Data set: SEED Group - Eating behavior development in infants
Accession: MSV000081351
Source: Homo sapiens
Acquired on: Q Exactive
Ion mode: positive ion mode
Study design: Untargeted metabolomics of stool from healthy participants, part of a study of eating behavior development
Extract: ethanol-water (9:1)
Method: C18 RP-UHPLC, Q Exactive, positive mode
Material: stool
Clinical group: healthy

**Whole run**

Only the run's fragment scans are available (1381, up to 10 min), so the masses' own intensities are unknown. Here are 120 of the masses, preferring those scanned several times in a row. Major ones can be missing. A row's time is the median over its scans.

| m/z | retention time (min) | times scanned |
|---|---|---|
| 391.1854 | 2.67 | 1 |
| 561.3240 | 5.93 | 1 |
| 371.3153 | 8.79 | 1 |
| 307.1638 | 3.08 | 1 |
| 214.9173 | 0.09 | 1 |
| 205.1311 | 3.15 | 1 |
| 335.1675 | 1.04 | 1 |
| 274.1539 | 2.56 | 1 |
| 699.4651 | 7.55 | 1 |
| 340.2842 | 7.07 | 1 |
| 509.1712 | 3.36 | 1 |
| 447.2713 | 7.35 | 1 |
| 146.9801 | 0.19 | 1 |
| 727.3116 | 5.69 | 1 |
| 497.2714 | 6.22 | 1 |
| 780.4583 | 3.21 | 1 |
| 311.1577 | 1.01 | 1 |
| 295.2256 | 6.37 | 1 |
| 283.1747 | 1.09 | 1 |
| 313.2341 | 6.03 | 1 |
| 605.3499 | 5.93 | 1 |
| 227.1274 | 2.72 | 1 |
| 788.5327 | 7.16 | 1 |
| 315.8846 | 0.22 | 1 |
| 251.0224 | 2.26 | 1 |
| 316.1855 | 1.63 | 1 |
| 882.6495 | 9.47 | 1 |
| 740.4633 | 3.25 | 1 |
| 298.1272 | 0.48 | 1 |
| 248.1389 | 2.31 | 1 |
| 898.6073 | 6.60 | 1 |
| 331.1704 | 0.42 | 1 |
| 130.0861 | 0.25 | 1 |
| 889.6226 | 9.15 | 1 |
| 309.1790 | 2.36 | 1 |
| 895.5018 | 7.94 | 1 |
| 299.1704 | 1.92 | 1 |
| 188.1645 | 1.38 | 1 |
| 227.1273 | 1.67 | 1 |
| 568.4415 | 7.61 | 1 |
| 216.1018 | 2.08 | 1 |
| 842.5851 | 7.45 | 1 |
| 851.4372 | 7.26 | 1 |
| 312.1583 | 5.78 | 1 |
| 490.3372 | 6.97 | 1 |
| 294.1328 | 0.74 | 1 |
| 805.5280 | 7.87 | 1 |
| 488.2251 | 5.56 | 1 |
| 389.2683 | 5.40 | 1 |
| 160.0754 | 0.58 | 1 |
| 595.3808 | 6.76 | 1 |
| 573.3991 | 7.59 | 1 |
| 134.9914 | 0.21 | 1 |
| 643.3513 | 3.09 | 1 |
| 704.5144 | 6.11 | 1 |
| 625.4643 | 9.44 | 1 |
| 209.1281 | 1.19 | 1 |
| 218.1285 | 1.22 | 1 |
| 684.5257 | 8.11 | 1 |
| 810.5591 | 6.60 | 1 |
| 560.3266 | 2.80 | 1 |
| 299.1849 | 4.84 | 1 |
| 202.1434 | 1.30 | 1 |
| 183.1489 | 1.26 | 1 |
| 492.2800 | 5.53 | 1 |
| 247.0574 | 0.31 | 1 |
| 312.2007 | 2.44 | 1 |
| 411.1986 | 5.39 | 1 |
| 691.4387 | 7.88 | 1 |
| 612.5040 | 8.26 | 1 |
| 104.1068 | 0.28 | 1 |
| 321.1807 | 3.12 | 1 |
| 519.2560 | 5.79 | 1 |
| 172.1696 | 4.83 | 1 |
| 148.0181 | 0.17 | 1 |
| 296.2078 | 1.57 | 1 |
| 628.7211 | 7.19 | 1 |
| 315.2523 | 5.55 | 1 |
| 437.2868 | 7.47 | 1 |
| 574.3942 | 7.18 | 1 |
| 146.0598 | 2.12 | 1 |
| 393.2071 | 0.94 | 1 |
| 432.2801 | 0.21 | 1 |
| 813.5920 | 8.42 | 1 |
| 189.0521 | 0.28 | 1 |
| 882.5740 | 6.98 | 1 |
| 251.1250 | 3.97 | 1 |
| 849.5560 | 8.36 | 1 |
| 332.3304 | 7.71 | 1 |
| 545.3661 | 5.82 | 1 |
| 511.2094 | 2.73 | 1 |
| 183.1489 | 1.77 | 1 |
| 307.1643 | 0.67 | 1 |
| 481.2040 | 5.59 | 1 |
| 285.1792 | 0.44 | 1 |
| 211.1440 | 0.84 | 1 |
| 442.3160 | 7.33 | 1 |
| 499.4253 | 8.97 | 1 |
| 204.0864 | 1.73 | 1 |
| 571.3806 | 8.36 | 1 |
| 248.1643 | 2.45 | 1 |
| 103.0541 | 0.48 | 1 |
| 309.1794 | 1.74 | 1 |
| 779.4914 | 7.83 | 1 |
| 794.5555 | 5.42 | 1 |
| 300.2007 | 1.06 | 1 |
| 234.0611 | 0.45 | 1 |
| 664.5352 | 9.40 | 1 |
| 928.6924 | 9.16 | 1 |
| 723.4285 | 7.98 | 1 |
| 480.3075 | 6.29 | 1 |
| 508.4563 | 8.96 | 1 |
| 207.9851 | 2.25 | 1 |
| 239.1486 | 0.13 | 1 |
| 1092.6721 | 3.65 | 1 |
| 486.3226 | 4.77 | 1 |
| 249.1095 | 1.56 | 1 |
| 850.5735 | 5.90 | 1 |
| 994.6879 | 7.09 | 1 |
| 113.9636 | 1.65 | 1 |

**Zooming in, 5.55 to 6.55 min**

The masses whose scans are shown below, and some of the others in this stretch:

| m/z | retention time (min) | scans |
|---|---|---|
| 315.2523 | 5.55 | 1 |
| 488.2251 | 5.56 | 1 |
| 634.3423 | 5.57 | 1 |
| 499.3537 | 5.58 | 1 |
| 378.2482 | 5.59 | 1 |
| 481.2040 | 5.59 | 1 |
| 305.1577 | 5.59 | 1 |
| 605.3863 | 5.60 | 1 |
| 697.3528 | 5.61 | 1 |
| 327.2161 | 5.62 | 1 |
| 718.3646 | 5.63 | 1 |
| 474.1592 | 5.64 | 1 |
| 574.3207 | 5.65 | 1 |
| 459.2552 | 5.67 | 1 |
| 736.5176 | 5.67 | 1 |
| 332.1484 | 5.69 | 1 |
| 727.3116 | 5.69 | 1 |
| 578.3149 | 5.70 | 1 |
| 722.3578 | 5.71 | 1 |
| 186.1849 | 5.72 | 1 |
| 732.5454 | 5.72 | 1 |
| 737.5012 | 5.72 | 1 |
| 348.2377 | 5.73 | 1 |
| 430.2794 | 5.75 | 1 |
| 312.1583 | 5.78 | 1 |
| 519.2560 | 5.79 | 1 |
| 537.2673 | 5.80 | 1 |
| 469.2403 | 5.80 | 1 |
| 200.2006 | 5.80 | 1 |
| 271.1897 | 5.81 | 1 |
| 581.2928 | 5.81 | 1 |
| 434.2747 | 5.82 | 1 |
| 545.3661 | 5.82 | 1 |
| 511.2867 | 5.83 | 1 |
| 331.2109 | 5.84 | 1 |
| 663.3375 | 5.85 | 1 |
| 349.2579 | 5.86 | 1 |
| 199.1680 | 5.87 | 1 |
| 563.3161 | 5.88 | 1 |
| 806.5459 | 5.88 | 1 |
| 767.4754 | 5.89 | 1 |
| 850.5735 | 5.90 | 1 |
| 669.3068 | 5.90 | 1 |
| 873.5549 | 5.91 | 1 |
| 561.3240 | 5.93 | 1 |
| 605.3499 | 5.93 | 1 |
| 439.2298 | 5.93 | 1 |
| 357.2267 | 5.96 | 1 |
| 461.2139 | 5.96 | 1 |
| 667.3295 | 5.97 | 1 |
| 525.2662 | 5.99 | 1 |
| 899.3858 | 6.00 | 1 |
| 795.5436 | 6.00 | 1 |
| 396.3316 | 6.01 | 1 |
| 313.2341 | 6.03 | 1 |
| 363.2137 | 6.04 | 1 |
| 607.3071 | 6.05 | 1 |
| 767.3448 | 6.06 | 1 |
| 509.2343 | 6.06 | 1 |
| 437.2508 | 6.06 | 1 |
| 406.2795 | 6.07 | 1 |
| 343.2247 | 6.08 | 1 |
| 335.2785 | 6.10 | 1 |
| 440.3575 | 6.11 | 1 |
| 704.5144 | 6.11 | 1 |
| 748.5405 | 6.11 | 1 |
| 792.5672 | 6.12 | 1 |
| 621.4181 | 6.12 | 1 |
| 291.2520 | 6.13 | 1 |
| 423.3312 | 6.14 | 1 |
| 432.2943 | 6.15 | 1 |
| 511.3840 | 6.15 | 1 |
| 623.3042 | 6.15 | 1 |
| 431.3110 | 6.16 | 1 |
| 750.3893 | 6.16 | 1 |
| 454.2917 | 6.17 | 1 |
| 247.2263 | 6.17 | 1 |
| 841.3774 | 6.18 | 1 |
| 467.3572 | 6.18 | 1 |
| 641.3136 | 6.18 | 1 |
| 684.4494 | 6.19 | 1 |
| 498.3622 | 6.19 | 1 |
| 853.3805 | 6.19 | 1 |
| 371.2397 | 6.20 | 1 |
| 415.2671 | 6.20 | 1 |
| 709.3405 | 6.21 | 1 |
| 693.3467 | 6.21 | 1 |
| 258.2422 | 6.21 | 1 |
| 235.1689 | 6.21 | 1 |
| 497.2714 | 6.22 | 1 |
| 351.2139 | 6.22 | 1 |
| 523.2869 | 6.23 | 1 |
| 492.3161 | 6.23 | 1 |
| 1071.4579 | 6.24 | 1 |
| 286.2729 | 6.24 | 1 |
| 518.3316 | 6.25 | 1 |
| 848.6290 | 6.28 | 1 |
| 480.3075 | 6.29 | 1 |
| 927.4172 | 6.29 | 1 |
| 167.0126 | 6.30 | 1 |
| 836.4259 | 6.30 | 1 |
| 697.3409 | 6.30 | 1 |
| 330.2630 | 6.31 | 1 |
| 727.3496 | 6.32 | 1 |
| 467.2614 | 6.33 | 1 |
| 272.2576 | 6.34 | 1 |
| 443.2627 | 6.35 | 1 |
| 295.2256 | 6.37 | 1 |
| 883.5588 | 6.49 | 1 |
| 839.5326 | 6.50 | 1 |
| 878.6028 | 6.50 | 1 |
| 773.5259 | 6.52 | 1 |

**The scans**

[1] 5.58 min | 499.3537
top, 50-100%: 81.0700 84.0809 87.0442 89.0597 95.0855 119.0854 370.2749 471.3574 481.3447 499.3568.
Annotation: Mass differences fit H2O to 481.3447. Small ions: 119.0854 C9H11+, 95.0855 C7H11+, 89.0597 C4H9O2+, 87.0442 C4H7O2+, 84.0809 C5H10N+, 81.0700 C6H9+. Possible markers: 89.0597 (polyethylene glycol unit), 84.0809 (lysine or pipecolate immonium).

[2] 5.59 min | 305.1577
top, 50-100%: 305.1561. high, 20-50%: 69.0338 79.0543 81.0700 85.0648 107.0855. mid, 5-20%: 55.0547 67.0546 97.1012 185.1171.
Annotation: Small ions: 107.0855 C8H11+, 97.1012 C7H13+, 85.0648 C5H9O+, 81.0700 C6H9+, 79.0543 C6H7+, 69.0338 C4H5O+, 67.0546 C5H7+, 55.0547 C4H7+. Ranked ion formulas (unconfirmed): C14H25O7+ 0.45. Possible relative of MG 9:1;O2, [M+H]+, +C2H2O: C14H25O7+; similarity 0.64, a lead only.

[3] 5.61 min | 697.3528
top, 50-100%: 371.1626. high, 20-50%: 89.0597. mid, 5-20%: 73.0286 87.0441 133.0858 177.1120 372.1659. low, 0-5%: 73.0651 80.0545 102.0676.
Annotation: Small ions: 89.0597 C4H9O2+, 87.0441 C4H7O2+, 73.0286 C3H5O2+. Possible markers: 89.0597 (polyethylene glycol unit). Ranked ion formulas (unconfirmed): C34H53N2O13+ 0.22.

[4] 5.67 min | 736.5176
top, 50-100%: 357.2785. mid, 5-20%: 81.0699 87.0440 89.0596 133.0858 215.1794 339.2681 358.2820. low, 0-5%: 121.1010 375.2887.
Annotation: Small ions: 89.0596 C4H9O2+, 87.0440 C4H7O2+, 81.0699 C6H9+. Possible markers: 89.0596 (polyethylene glycol unit).

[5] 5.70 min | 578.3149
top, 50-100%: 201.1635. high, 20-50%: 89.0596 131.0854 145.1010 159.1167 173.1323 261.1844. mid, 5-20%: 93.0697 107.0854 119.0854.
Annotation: C27H48NO12+; most likely C27H44O12 as [M+NH4]+. No structure assigned.
Assigned peaks: m/z 89.0596 C4H9O2+; m/z 93.0697 C7H9+; m/z 107.0854 C8H11+; m/z 119.0854 C9H11+; m/z 131.0854 C10H11+; m/z 145.1010 C11H13+; m/z 159.1167 C12H15+; m/z 173.1323 C13H17+; m/z 201.1635 C15H21+; m/z 261.1844 C17H25O2+

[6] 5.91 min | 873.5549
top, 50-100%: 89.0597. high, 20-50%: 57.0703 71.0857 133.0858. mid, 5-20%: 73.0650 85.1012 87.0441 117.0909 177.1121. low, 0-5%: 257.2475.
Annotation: Small ions: 117.0909 C6H13O2+, 89.0597 C4H9O2+, 87.0441 C4H7O2+, 85.1012 C6H13+, 73.0650 C4H9O+, 71.0857 C5H11+, 57.0703 C4H9+. Possible markers: 89.0597 (polyethylene glycol unit).

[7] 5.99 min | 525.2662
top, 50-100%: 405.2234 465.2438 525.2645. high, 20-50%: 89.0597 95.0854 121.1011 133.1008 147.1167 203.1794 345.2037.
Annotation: Mass differences fit C2H4O2 to 465.2438, C6H12O6 to 345.2037. Small ions: 147.1167 C11H15+, 121.1011 C9H13+, 95.0854 C7H11+, 89.0597 C4H9O2+. Possible markers: 89.0597 (polyethylene glycol unit). Ranked ion formulas (unconfirmed): C25H42NaO10+ 0.10.

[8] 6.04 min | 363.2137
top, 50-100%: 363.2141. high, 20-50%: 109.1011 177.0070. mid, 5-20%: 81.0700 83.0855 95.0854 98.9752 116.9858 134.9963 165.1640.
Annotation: Ion formula probably C19H32NaO5+. Another ion of the same compound would help confirm this.
Assigned peaks: m/z 81.0700 C6H9+; m/z 83.0855 C6H11+; m/z 95.0854 C7H11+; m/z 109.1011 C8H13+; m/z 165.1640 C12H21+; m/z 363.2141 C19H32NaO5+ precursor

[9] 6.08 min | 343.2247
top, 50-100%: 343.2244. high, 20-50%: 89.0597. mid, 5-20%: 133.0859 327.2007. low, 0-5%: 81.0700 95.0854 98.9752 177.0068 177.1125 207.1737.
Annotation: C20H32NaO3+; most likely C20H32O3 as [M+Na]+. No structure assigned.
Possible structures for C20H32O3 [M+Na]+ (probability): 19% CC(CC=C1C(C)C(=O)CC2C(C)(C)CCCC12C)CC(=O)O; 81% something else
Assigned peaks: m/z 81.0700 C6H9+; m/z 95.0854 C7H11+; m/z 207.1737 C14H23O+; m/z 343.2244 C20H32NaO3+ precursor

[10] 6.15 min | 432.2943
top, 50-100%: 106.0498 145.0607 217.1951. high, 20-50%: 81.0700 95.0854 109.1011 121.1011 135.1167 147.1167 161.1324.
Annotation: Ion formula probably C22H42NO7+.
Assigned peaks: m/z 81.0700 C6H9+; m/z 95.0854 C7H11+; m/z 109.1011 C8H13+; m/z 121.1011 C9H13+; m/z 135.1167 C10H15+; m/z 147.1167 C11H15+; m/z 161.1324 C12H17+; m/z 217.1951 C16H25+

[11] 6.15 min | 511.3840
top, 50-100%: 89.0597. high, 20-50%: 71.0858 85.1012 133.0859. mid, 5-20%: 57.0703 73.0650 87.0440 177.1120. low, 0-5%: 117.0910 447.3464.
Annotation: [M+H]+ of C26H54O9; a weak lead is CCCCCCCCCCOCCOCCOCCOCCOCCOCCOCCOCCO or something close to it. Likely class: Organooxygen compounds.
Assigned peaks: m/z 57.0703 C4H9+; m/z 71.0858 C5H11+; m/z 73.0650 C4H9O+; m/z 85.1012 C6H13+; m/z 87.0440 C4H7O2+; m/z 89.0597 C4H9O2+; m/z 117.0910 C6H13O2+; m/z 177.1120 C8H17O4+

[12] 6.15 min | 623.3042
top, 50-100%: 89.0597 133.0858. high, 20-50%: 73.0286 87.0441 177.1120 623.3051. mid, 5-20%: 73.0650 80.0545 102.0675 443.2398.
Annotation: Ion formula probably C30H48NaO12+. Another ion of the same compound would help confirm this.
Assigned peaks: m/z 73.0286 C3H5O2+; m/z 73.0650 C4H9O+; m/z 87.0441 C4H7O2+; m/z 89.0597 C4H9O2+; m/z 177.1120 C8H17O4+; m/z 443.2398 C24H36NaO6+; m/z 623.3051 C30H48NaO12+ precursor

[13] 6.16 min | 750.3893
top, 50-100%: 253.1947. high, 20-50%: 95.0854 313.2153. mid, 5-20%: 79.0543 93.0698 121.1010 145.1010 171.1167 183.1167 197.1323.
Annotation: Ranked ion formulas (unconfirmed): C35H60NO16+ 0.70. Top candidate: [M+NH4]+ of C35H56O16. If C35H60NO16+: peaks explained: 313.2153 C21H29O2+, 253.1947 C19H25+, 197.1323 C15H17+, 183.1167 C14H15+, 171.1167 C13H15+, 145.1010 C11H13+, 121.1010 C9H13+, 95.0854 C7H11+, 93.0698 C7H9+, 79.0543 C6H7+.

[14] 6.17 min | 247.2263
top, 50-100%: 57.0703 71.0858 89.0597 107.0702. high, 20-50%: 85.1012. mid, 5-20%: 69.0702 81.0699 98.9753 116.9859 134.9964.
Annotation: [M+H]+ of C14H30O3; a weak lead is 2-(2-decoxyethoxy)ethanol, CCCCCCCCCCOCCOCCO or something close to it.
Assigned peaks: m/z 57.0703 C4H9+; m/z 69.0702 C5H9+; m/z 71.0858 C5H11+; m/z 81.0699 C6H9+; m/z 85.1012 C6H13+; m/z 107.0702 C4H11O3+

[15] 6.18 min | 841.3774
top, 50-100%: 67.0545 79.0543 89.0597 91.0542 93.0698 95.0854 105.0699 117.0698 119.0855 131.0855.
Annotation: Small ions: 131.0855 C10H11+, 119.0855 C9H11+, 117.0698 C9H9+, 105.0699 C8H9+, 95.0854 C7H11+, 93.0698 C7H9+, 91.0542 C7H7+, 89.0597 C4H9O2+, 79.0543 C6H7+, 67.0545 C5H7+. Possible markers: 91.0542 (benzyl or tropylium), 89.0597 (polyethylene glycol unit).

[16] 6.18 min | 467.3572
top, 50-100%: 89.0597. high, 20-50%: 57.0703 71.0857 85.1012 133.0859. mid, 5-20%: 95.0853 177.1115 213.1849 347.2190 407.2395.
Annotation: [M+H]+ of C24H50O8; a weak lead is CCCCCCCCCCOCCOCCOCCOCCOCCOCCOCCO or something close to it. Likely class: Organooxygen compounds.
Assigned peaks: m/z 57.0703 C4H9+; m/z 71.0857 C5H11+; m/z 85.1012 C6H13+; m/z 89.0597 C4H9O2+; m/z 95.0853 C7H11+; m/z 177.1115 C8H17O4+; m/z 213.1849 C13H25O2+

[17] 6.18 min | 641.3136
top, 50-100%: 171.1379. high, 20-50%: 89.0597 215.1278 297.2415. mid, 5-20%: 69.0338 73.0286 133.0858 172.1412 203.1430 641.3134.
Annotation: Small ions: 171.1379 C10H19O2+, 89.0597 C4H9O2+, 73.0286 C3H5O2+, 69.0338 C4H5O+. Possible markers: 89.0597 (polyethylene glycol unit). Ranked ion formulas (unconfirmed): C32H49O13+ 0.15.

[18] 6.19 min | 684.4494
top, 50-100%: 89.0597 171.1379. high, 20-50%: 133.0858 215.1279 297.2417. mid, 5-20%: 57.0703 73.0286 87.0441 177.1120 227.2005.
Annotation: Small ions: 171.1379 C10H19O2+, 89.0597 C4H9O2+, 87.0441 C4H7O2+, 73.0286 C3H5O2+, 57.0703 C4H9+. Possible markers: 89.0597 (polyethylene glycol unit).

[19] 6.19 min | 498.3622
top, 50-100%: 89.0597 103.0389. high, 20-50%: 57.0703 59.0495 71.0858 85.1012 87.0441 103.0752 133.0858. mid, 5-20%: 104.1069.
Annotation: [M+NH4]+ of C24H48O9; a weak lead is CCCCCCCCCCOCCOCCOCCOCCOCCOCCOCC(=O)O or something close to it.
Assigned peaks: m/z 57.0703 C4H9+; m/z 59.0495 C3H7O+; m/z 71.0858 C5H11+; m/z 85.1012 C6H13+; m/z 87.0441 C4H7O2+; m/z 89.0597 C4H9O2+; m/z 103.0389 C4H7O3+; m/z 103.0752 C5H11O2+

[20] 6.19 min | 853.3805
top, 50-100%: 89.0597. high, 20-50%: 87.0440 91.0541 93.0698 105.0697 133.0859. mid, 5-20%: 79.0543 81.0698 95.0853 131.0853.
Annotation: Small ions: 131.0853 C10H11+, 105.0697 C8H9+, 95.0853 C7H11+, 93.0698 C7H9+, 91.0541 C7H7+, 89.0597 C4H9O2+, 87.0440 C4H7O2+, 81.0698 C6H9+, 79.0543 C6H7+. Possible markers: 91.0541 (benzyl or tropylium), 89.0597 (polyethylene glycol unit).

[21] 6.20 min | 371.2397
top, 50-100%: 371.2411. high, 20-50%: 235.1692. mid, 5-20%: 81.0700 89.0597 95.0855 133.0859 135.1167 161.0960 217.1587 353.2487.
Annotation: Small ions: 135.1167 C10H15+, 95.0855 C7H11+, 89.0597 C4H9O2+, 81.0700 C6H9+. Possible markers: 89.0597 (polyethylene glycol unit).

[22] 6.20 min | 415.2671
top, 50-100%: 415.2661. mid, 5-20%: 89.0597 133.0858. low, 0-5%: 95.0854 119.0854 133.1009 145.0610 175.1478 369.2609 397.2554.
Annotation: Mass differences fit CH2O2 to 369.2609. Small ions: 145.0610 C5H9N2O3+, 119.0854 C9H11+, 95.0854 C7H11+, 89.0597 C4H9O2+. Possible markers: 89.0597 (polyethylene glycol unit). Ranked ion formulas (unconfirmed): C18H35N6O5+ 0.43.

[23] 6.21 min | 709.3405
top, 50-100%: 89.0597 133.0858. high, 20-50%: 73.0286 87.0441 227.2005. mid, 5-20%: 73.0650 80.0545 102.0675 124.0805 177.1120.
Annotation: Ranked ion formulas (unconfirmed): C36H53O14+ 0.54. Top candidate: [M+H]+ of C36H52O14. If C36H53O14+: fragments: 227.2005 C14H27O2+, 177.1120 C8H17O4+, 89.0597 C4H9O2+, 87.0441 C4H7O2+, 73.0650 C4H9O+, 73.0286 C3H5O2+.

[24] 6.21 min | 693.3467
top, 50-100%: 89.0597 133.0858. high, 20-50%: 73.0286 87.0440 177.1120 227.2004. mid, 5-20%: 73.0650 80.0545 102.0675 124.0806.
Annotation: Ranked ion formulas (unconfirmed): C36H53O13+ 0.63. Top candidate: [M+H]+ of C36H52O13. If C36H53O13+: fragment formulas: 227.2004 C14H27O2+, 177.1120 C8H17O4+, 89.0597 C4H9O2+, 87.0440 C4H7O2+, 73.0650 C4H9O+, 73.0286 C3H5O2+.

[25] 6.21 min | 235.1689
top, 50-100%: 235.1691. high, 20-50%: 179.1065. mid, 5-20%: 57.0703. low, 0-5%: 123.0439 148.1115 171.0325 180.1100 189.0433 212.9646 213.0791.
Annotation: [M+H]+ of C15H22O2, probably 3,5-Ditert-butyl-4-hydroxybenzaldehyde, CC(C)(C)c1cc(C=O)cc(C(C)(C)C)c1O.
Possible structures for C15H22O2 [M+H]+ (probability): 88% 3,5-Ditert-butyl-4-hydroxybenzaldehyde, CC(C)(C)c1cc(C=O)cc(C(C)(C)C)c1O; 6% 3,5-Di-tert-butylsalicylaldehyde, CC(C)(C)c1cc(C=O)c(O)c(C(C)(C)C)c1; 6% something else
Assigned peaks: m/z 57.0703 C4H9+; m/z 123.0439 C7H7O2+; m/z 179.1065 C11H15O2+ loss of C4H8; m/z 235.1691 C15H23O2+ precursor

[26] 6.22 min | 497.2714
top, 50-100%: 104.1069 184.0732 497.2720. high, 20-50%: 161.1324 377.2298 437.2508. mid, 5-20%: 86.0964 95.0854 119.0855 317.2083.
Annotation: Mass differences fit C2H4O2 to 437.2508, C6H12O6 to 317.2083. Small ions: 161.1324 C12H17+, 119.0855 C9H11+, 104.1069 C5H14NO+, 95.0854 C7H11+, 86.0964 C5H12N+. Possible markers: 104.1069 (choline).

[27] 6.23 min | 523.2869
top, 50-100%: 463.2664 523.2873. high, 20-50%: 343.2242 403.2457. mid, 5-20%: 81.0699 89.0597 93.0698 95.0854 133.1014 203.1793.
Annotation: C26H44NaO9+; most likely C26H44O9 as [M+Na]+. No structure assigned.
Assigned peaks: m/z 81.0699 C6H9+; m/z 89.0597 C4H9O2+; m/z 93.0698 C7H9+; m/z 95.0854 C7H11+; m/z 203.1793 C15H23+; m/z 343.2242 C20H32NaO3+; m/z 403.2457 C22H36NaO5+; m/z 463.2664 C24H40NaO7+ loss of C2H4O2; m/z 523.2873 C26H44NaO9+ precursor

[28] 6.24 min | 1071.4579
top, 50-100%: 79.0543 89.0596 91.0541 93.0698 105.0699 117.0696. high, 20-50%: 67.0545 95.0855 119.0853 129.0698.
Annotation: Small ions: 129.0698 C10H9+, 119.0853 C9H11+, 117.0696 C9H9+, 105.0699 C8H9+, 95.0855 C7H11+, 93.0698 C7H9+, 91.0541 C7H7+, 89.0596 C4H9O2+, 79.0543 C6H7+, 67.0545 C5H7+. Possible markers: 91.0541 (benzyl or tropylium), 89.0596 (polyethylene glycol unit).

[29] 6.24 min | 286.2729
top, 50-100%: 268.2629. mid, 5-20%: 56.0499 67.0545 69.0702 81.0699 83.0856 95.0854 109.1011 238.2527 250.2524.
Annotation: C17H36NO2+; most likely C17H35NO2 as [M+H]+. No structure assigned. Likely class: Organooxygen compounds.
Assigned peaks: m/z 56.0499 C3H6N+; m/z 67.0545 C5H7+; m/z 69.0702 C5H9+; m/z 81.0699 C6H9+; m/z 83.0856 C6H11+; m/z 95.0854 C7H11+; m/z 109.1011 C8H13+; m/z 238.2527 C16H32N+ loss of CH4O2; m/z 250.2524 C17H32N+ loss of 2 H2O; m/z 268.2629 C17H34NO+ loss of H2O

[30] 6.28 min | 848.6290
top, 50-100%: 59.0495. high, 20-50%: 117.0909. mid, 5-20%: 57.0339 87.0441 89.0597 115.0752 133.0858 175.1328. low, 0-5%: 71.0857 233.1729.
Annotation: [M+NH4]+ of C42H86O15, probably CC(O)COC(C)COC(C)COC(C)COC(C)COC(C)COC(C)COC(C)COC(C)COC(C)COC(C)COC(C)COC(C)COC(C)CO.
Possible structures for C42H86O15 [M+NH4]+ (probability): 78% CC(O)COC(C)COC(C)COC(C)COC(C)COC(C)COC(C)COC(C)COC(C)COC(C)COC(C)COC(C)COC(C)COC(C)CO; 22% something else
Assigned peaks: m/z 57.0339 C3H5O+; m/z 59.0495 C3H7O+; m/z 87.0441 C4H7O2+; m/z 89.0597 C4H9O2+; m/z 115.0752 C6H11O2+; m/z 117.0909 C6H13O2+; m/z 175.1328 C9H19O3+

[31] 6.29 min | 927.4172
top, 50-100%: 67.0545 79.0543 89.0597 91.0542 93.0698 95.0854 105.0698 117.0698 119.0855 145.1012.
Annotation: Small ions: 145.1012 C11H13+, 119.0855 C9H11+, 117.0698 C9H9+, 105.0698 C8H9+, 95.0854 C7H11+, 93.0698 C7H9+, 91.0542 C7H7+, 89.0597 C4H9O2+, 79.0543 C6H7+, 67.0545 C5H7+. Possible markers: 91.0542 (benzyl or tropylium), 89.0597 (polyethylene glycol unit).

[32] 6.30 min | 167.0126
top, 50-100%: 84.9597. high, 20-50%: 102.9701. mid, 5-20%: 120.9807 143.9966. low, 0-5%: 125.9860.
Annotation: Reads as inorganic or metal-containing ion.

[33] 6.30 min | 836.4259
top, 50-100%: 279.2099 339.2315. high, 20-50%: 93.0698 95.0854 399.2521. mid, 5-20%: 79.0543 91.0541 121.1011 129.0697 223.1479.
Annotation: Small ions: 129.0697 C10H9+, 121.1011 C9H13+, 95.0854 C7H11+, 93.0698 C7H9+, 91.0541 C7H7+, 79.0543 C6H7+. Possible markers: 91.0541 (benzyl or tropylium).

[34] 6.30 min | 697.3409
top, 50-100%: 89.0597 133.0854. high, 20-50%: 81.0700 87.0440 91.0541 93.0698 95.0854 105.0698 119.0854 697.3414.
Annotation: Ranked ion formulas (unconfirmed): C35H53O14+ 0.59. Top candidate: [M+H]+ of C35H52O14. If C35H53O14+: assigned ions: 119.0854 C9H11+, 105.0698 C8H9+, 95.0854 C7H11+, 93.0698 C7H9+, 91.0541 C7H7+, 89.0597 C4H9O2+, 87.0440 C4H7O2+, 81.0700 C6H9+.

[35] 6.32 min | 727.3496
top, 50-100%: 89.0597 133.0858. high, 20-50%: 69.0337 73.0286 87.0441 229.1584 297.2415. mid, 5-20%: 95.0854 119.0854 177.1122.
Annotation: Small ions: 119.0854 C9H11+, 95.0854 C7H11+, 89.0597 C4H9O2+, 87.0441 C4H7O2+, 73.0286 C3H5O2+, 69.0337 C4H5O+. Possible markers: 89.0597 (polyethylene glycol unit). Ranked ion formulas (unconfirmed): C31H55N2O17+ 0.16; C36H55O15+ 0.10; C34H56NaO15+ 0.09.

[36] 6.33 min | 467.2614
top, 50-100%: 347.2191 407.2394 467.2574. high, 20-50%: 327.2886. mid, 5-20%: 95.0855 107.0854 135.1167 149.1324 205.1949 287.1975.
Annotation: Mass differences fit C2H4O2 to 407.2394, C6H12O6 to 287.1975. Small ions: 149.1324 C11H17+, 135.1167 C10H15+, 107.0854 C8H11+, 95.0855 C7H11+. Ranked ion formulas (unconfirmed): C23H40NaO8+ 0.16.

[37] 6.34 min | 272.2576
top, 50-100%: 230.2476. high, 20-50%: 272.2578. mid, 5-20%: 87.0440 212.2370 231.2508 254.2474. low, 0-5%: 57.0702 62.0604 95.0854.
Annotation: [M+H]+ of C16H33NO2; a weak lead is N-dodecyl-N-(2-hydroxyethyl)acetamide, CCCCCCCCCCCCN(CCO)C(C)=O or something close to it. Likely class: Carboxylic acids and derivatives.
Assigned peaks: m/z 57.0702 C4H9+; m/z 87.0440 C4H7O2+; m/z 212.2370 C14H30N+ loss of C2H4O2; m/z 230.2476 C14H32NO+ loss of C2H2O; m/z 254.2474 C16H32NO+ loss of H2O; m/z 272.2578 C16H34NO2+ precursor

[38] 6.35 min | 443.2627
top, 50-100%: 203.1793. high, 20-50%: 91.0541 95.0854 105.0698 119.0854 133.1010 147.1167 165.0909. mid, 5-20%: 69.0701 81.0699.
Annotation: C23H39O8+; most likely C23H38O8 as [M+H]+. No structure assigned.
Possible structures for C23H38O8 [M+H]+ (probability): 20% Cochliobolin E, CC(=O)OCC1C2C(COC3OC(CO)C(O)C(O)C3O)=C(C)C1(C)CCC2C(C)C; 80% something else
Assigned peaks: m/z 69.0701 C5H9+; m/z 81.0699 C6H9+; m/z 91.0541 C7H7+; m/z 95.0854 C7H11+; m/z 105.0698 C8H9+; m/z 119.0854 C9H11+; m/z 147.1167 C11H15+; m/z 165.0909 C10H13O2+; m/z 203.1793 C15H23+

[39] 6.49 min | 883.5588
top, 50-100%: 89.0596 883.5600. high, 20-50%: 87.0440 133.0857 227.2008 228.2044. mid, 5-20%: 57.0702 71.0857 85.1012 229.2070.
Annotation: [M+Na]+ of C42H84O17; a weak lead is CCCCCCCCCCCC(=O)OCCOCCOCCOCCOCCOCCOCCOCCOCCOCCOCCOCCOCCOCCOCCO or something close to it.
Assigned peaks: m/z 57.0702 C4H9+; m/z 71.0857 C5H11+; m/z 85.1012 C6H13+; m/z 87.0440 C4H7O2+; m/z 89.0596 C4H9O2+; m/z 227.2008 C14H27O2+; m/z 883.5600 C42H84NaO17+ precursor

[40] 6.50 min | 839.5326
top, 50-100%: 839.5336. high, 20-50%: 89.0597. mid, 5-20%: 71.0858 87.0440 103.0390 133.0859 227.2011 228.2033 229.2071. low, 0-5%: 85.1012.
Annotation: [M+Na]+ of C40H80O16; a weak lead is CCCCCCCCCCCC(=O)OCCOCCOCCOCCOCCOCCOCCOCCOCCOCCOCCOCCOCCOCCO or something close to it.
Assigned peaks: m/z 71.0858 C5H11+; m/z 85.1012 C6H13+; m/z 87.0440 C4H7O2+; m/z 89.0597 C4H9O2+; m/z 103.0390 C4H7O3+; m/z 227.2011 C14H27O2+; m/z 839.5336 C40H80NaO16+ precursor

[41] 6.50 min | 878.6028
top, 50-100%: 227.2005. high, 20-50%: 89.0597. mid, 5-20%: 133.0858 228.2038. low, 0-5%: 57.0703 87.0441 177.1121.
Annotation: Elutes with scan 39, and the two masses fit one molecule, C42H84O17, as [M+Na]+ there and [M+NH4]+ here. [M+NH4]+ of C42H84O17; probably CCCCCCCCCCCC(=O)OCCOCCOCCOCCOCCOCCOCCOCCOCCOCCOCCOCCOCCOCCOCCO or a near isomer.
Assigned peaks: m/z 87.0441 C4H7O2+; m/z 89.0597 C4H9O2+; m/z 227.2005 C14H27O2+

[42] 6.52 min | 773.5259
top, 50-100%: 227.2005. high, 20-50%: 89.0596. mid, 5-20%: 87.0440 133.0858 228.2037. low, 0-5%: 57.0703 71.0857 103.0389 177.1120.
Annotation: [M+H]+ of C38H76O15; probably CCCCCCCCCCCC(=O)OCCOCCOCCOCCOCCOCCOCCOCCOCCOCCOCCOCCOCCO or a near isomer. Likely class: Fatty Acyls.
Assigned peaks: m/z 87.0440 C4H7O2+; m/z 89.0596 C4H9O2+; m/z 227.2005 C14H27O2+

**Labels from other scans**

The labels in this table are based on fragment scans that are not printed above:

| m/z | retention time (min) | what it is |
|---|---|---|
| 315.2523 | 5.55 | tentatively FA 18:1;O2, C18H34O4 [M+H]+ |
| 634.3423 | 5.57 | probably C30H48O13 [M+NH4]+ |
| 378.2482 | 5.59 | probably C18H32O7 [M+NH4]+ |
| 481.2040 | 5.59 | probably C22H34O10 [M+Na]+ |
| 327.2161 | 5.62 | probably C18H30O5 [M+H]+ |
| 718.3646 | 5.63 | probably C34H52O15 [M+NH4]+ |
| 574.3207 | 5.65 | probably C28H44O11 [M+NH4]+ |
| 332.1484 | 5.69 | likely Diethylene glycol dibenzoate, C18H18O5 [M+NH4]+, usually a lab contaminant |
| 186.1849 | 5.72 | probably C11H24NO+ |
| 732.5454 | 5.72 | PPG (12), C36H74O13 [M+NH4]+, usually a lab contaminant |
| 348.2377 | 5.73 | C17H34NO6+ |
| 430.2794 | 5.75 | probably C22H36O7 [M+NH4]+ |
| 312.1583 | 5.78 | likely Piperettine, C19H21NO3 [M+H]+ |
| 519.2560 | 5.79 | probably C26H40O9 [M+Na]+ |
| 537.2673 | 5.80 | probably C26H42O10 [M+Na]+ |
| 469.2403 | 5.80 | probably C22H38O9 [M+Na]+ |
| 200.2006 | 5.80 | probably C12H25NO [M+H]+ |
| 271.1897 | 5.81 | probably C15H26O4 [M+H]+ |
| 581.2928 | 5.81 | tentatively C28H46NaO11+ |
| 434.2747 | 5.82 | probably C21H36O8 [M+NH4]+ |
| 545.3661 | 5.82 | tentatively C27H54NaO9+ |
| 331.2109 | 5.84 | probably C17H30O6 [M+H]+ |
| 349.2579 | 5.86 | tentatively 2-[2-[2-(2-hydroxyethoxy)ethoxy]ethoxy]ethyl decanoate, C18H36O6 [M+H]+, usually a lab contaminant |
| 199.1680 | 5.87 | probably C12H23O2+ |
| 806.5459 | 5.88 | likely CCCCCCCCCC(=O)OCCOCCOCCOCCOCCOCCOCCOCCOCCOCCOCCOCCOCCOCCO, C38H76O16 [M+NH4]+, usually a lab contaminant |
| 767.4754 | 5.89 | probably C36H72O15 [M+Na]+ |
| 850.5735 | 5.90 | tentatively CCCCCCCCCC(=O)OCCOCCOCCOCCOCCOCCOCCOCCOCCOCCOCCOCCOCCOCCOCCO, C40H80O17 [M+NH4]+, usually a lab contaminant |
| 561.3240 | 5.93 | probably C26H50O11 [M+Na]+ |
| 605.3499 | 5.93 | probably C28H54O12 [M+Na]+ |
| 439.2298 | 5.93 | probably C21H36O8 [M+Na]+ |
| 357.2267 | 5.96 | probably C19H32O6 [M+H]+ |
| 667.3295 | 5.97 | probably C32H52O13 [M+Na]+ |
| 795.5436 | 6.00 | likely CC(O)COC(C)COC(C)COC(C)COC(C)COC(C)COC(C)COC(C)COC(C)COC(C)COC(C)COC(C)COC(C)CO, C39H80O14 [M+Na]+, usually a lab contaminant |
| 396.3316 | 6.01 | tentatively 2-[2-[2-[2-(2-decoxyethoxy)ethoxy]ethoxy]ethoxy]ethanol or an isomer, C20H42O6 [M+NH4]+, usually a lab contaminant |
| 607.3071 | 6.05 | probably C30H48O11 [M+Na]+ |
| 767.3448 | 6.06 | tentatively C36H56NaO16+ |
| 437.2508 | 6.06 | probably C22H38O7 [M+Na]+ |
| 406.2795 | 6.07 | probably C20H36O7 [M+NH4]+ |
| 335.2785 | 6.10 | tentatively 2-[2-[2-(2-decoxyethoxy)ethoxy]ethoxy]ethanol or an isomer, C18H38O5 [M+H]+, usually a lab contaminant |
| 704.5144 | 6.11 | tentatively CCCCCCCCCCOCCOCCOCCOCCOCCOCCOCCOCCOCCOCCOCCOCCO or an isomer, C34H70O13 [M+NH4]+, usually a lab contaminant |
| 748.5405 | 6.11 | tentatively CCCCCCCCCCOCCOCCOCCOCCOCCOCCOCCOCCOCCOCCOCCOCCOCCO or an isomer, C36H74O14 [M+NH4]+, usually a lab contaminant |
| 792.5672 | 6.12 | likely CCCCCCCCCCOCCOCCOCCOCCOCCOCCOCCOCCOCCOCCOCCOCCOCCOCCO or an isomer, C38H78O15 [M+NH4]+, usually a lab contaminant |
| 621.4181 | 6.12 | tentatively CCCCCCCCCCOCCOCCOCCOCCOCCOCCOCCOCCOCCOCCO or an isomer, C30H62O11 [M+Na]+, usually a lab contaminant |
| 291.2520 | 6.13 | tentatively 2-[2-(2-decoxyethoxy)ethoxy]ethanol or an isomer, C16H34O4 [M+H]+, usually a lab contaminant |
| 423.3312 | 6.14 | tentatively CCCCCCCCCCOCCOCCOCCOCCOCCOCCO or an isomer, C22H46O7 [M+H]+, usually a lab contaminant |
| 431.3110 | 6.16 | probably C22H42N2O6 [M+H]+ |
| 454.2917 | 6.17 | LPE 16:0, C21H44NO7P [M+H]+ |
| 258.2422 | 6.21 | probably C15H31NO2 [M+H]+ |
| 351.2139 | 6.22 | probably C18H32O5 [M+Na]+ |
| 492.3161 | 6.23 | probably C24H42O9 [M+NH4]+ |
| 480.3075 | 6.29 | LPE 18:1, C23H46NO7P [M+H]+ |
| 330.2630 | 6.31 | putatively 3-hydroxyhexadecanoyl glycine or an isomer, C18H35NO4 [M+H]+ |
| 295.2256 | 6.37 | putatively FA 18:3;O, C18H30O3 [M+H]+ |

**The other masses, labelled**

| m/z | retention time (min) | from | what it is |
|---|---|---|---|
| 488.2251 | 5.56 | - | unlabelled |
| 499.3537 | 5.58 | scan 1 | unlabelled |
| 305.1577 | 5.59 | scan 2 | unlabelled |
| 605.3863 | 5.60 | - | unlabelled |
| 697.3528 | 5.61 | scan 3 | unlabelled |
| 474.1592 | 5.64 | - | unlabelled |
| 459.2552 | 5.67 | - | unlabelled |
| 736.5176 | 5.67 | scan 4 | unlabelled |
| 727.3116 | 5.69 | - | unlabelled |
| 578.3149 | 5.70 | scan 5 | probably C27H44O12 [M+NH4]+ |
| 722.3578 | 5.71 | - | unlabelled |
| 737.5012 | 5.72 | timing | probably [M+Na]+ of the molecule that gives 732.5454 (PPG (12)), usually a lab contaminant |
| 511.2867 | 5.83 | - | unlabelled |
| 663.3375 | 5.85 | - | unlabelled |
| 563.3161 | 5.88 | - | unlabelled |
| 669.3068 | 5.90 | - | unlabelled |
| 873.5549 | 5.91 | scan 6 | unlabelled |
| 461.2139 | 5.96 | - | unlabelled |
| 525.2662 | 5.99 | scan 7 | unlabelled |
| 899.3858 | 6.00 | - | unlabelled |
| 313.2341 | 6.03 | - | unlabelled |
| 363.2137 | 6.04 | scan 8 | tentatively C19H32NaO5+ |
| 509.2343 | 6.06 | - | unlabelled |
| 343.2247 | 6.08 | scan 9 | probably C20H32O3 [M+Na]+ |
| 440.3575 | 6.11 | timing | probably [M+NH4]+ of the molecule that gives 423.3312 (tentatively CCCCCCCCCCOCCOCCOCCOCCOCCOCCO or an isomer), usually a lab contaminant |
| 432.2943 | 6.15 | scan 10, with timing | probably [M+NH4]+ of the molecule that gives 437.2508 (C22H38O7) |
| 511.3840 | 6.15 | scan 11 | tentatively CCCCCCCCCCOCCOCCOCCOCCOCCOCCOCCOCCO or an isomer, C26H54O9 [M+H]+, usually a lab contaminant |
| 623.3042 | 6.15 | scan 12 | tentatively C30H48NaO12+ |
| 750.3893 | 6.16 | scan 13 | unlabelled |
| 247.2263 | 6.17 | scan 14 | tentatively 2-(2-decoxyethoxy)ethanol or an isomer, C14H30O3 [M+H]+, usually a lab contaminant |
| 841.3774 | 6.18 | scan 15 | unlabelled |
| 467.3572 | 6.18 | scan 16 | tentatively CCCCCCCCCCOCCOCCOCCOCCOCCOCCOCCO or an isomer, C24H50O8 [M+H]+, usually a lab contaminant |
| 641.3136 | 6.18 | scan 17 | unlabelled |
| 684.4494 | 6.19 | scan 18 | unlabelled |
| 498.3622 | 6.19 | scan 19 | tentatively CCCCCCCCCCOCCOCCOCCOCCOCCOCCOCC(=O)O or an isomer, C24H48O9 [M+NH4]+, usually a lab contaminant |
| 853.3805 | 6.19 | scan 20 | unlabelled |
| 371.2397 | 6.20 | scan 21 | unlabelled |
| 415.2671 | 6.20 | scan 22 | unlabelled |
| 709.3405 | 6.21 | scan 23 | unlabelled |
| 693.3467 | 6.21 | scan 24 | unlabelled |
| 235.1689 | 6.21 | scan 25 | likely 3,5-Ditert-butyl-4-hydroxybenzaldehyde, C15H22O2 [M+H]+, usually a lab contaminant |
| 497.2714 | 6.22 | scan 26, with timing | probably [M+Na]+ of the molecule that gives 492.3161 (C24H42O9) |
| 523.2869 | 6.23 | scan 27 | probably C26H44O9 [M+Na]+ |
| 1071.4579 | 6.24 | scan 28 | unlabelled |
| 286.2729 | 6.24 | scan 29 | probably C17H35NO2 [M+H]+ |
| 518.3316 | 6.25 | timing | probably [M+NH4]+ of the molecule that gives 523.2869 (C26H44O9) |
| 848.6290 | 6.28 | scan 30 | likely CC(O)COC(C)COC(C)COC(C)COC(C)COC(C)COC(C)COC(C)COC(C)COC(C)COC(C)COC(C)COC(C)COC(C)CO, C42H86O15 [M+NH4]+, usually a lab contaminant |
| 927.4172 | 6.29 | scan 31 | unlabelled |
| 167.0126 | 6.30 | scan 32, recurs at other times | probably an inorganic or metal-containing ion (perhaps background, or a peak's tail) |
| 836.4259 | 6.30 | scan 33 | unlabelled |
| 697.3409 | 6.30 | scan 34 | unlabelled |
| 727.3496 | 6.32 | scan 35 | unlabelled |
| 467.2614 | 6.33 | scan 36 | unlabelled |
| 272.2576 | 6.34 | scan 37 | tentatively N-dodecyl-N-(2-hydroxyethyl)acetamide or an isomer, C16H33NO2 [M+H]+, usually a lab contaminant |
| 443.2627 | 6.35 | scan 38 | probably C23H38O8 [M+H]+ |
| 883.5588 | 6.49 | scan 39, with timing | probably [M+Na]+ of the molecule that gives 878.6028 (C42H84O17), usually a lab contaminant |
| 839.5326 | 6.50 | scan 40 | tentatively CCCCCCCCCCCC(=O)OCCOCCOCCOCCOCCOCCOCCOCCOCCOCCOCCOCCOCCOCCO or an isomer, C40H80O16 [M+Na]+, usually a lab contaminant |
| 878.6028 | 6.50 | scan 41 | likely CCCCCCCCCCCC(=O)OCCOCCOCCOCCOCCOCCOCCOCCOCCOCCOCCOCCOCCOCCOCCO or an isomer, C42H84O17 [M+NH4]+, usually a lab contaminant |
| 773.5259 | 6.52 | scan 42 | likely CCCCCCCCCCCC(=O)OCCOCCOCCOCCOCCOCCOCCOCCOCCOCCOCCOCCOCCO or an isomer, C38H76O15 [M+H]+, usually a lab contaminant |

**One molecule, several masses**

- At 5.72 min, 2 masses probably come from one molecule, PPG (12) (C36H74O13), usually a lab contaminant: 732.5454 [M+NH4]+ and 737.5012 [M+Na]+.
- At 6.06 min, 2 masses probably come from one molecule, C22H38O7: 437.2508 [M+Na]+ and 432.2943 [M+NH4]+.
- At 6.14 min, 2 masses probably come from one molecule, tentatively CCCCCCCCCCOCCOCCOCCOCCOCCOCCO or an isomer (C22H46O7), usually a lab contaminant: 423.3312 [M+H]+ and 440.3575 [M+NH4]+.
- At 6.23 min, 2 masses probably come from one molecule, C26H44O9: 523.2869 [M+Na]+ and 518.3316 [M+NH4]+.
- At 6.23 min, 2 masses probably come from one molecule, C24H42O9: 492.3161 [M+NH4]+ and 497.2714 [M+Na]+.
- At 6.50 min, 2 masses probably come from one molecule, likely CCCCCCCCCCCC(=O)OCCOCCOCCOCCOCCOCCOCCOCCOCCOCCOCCOCCOCCOCCOCCO or an isomer (C42H84O17), usually a lab contaminant: 878.6028 [M+NH4]+ and 883.5588 [M+Na]+.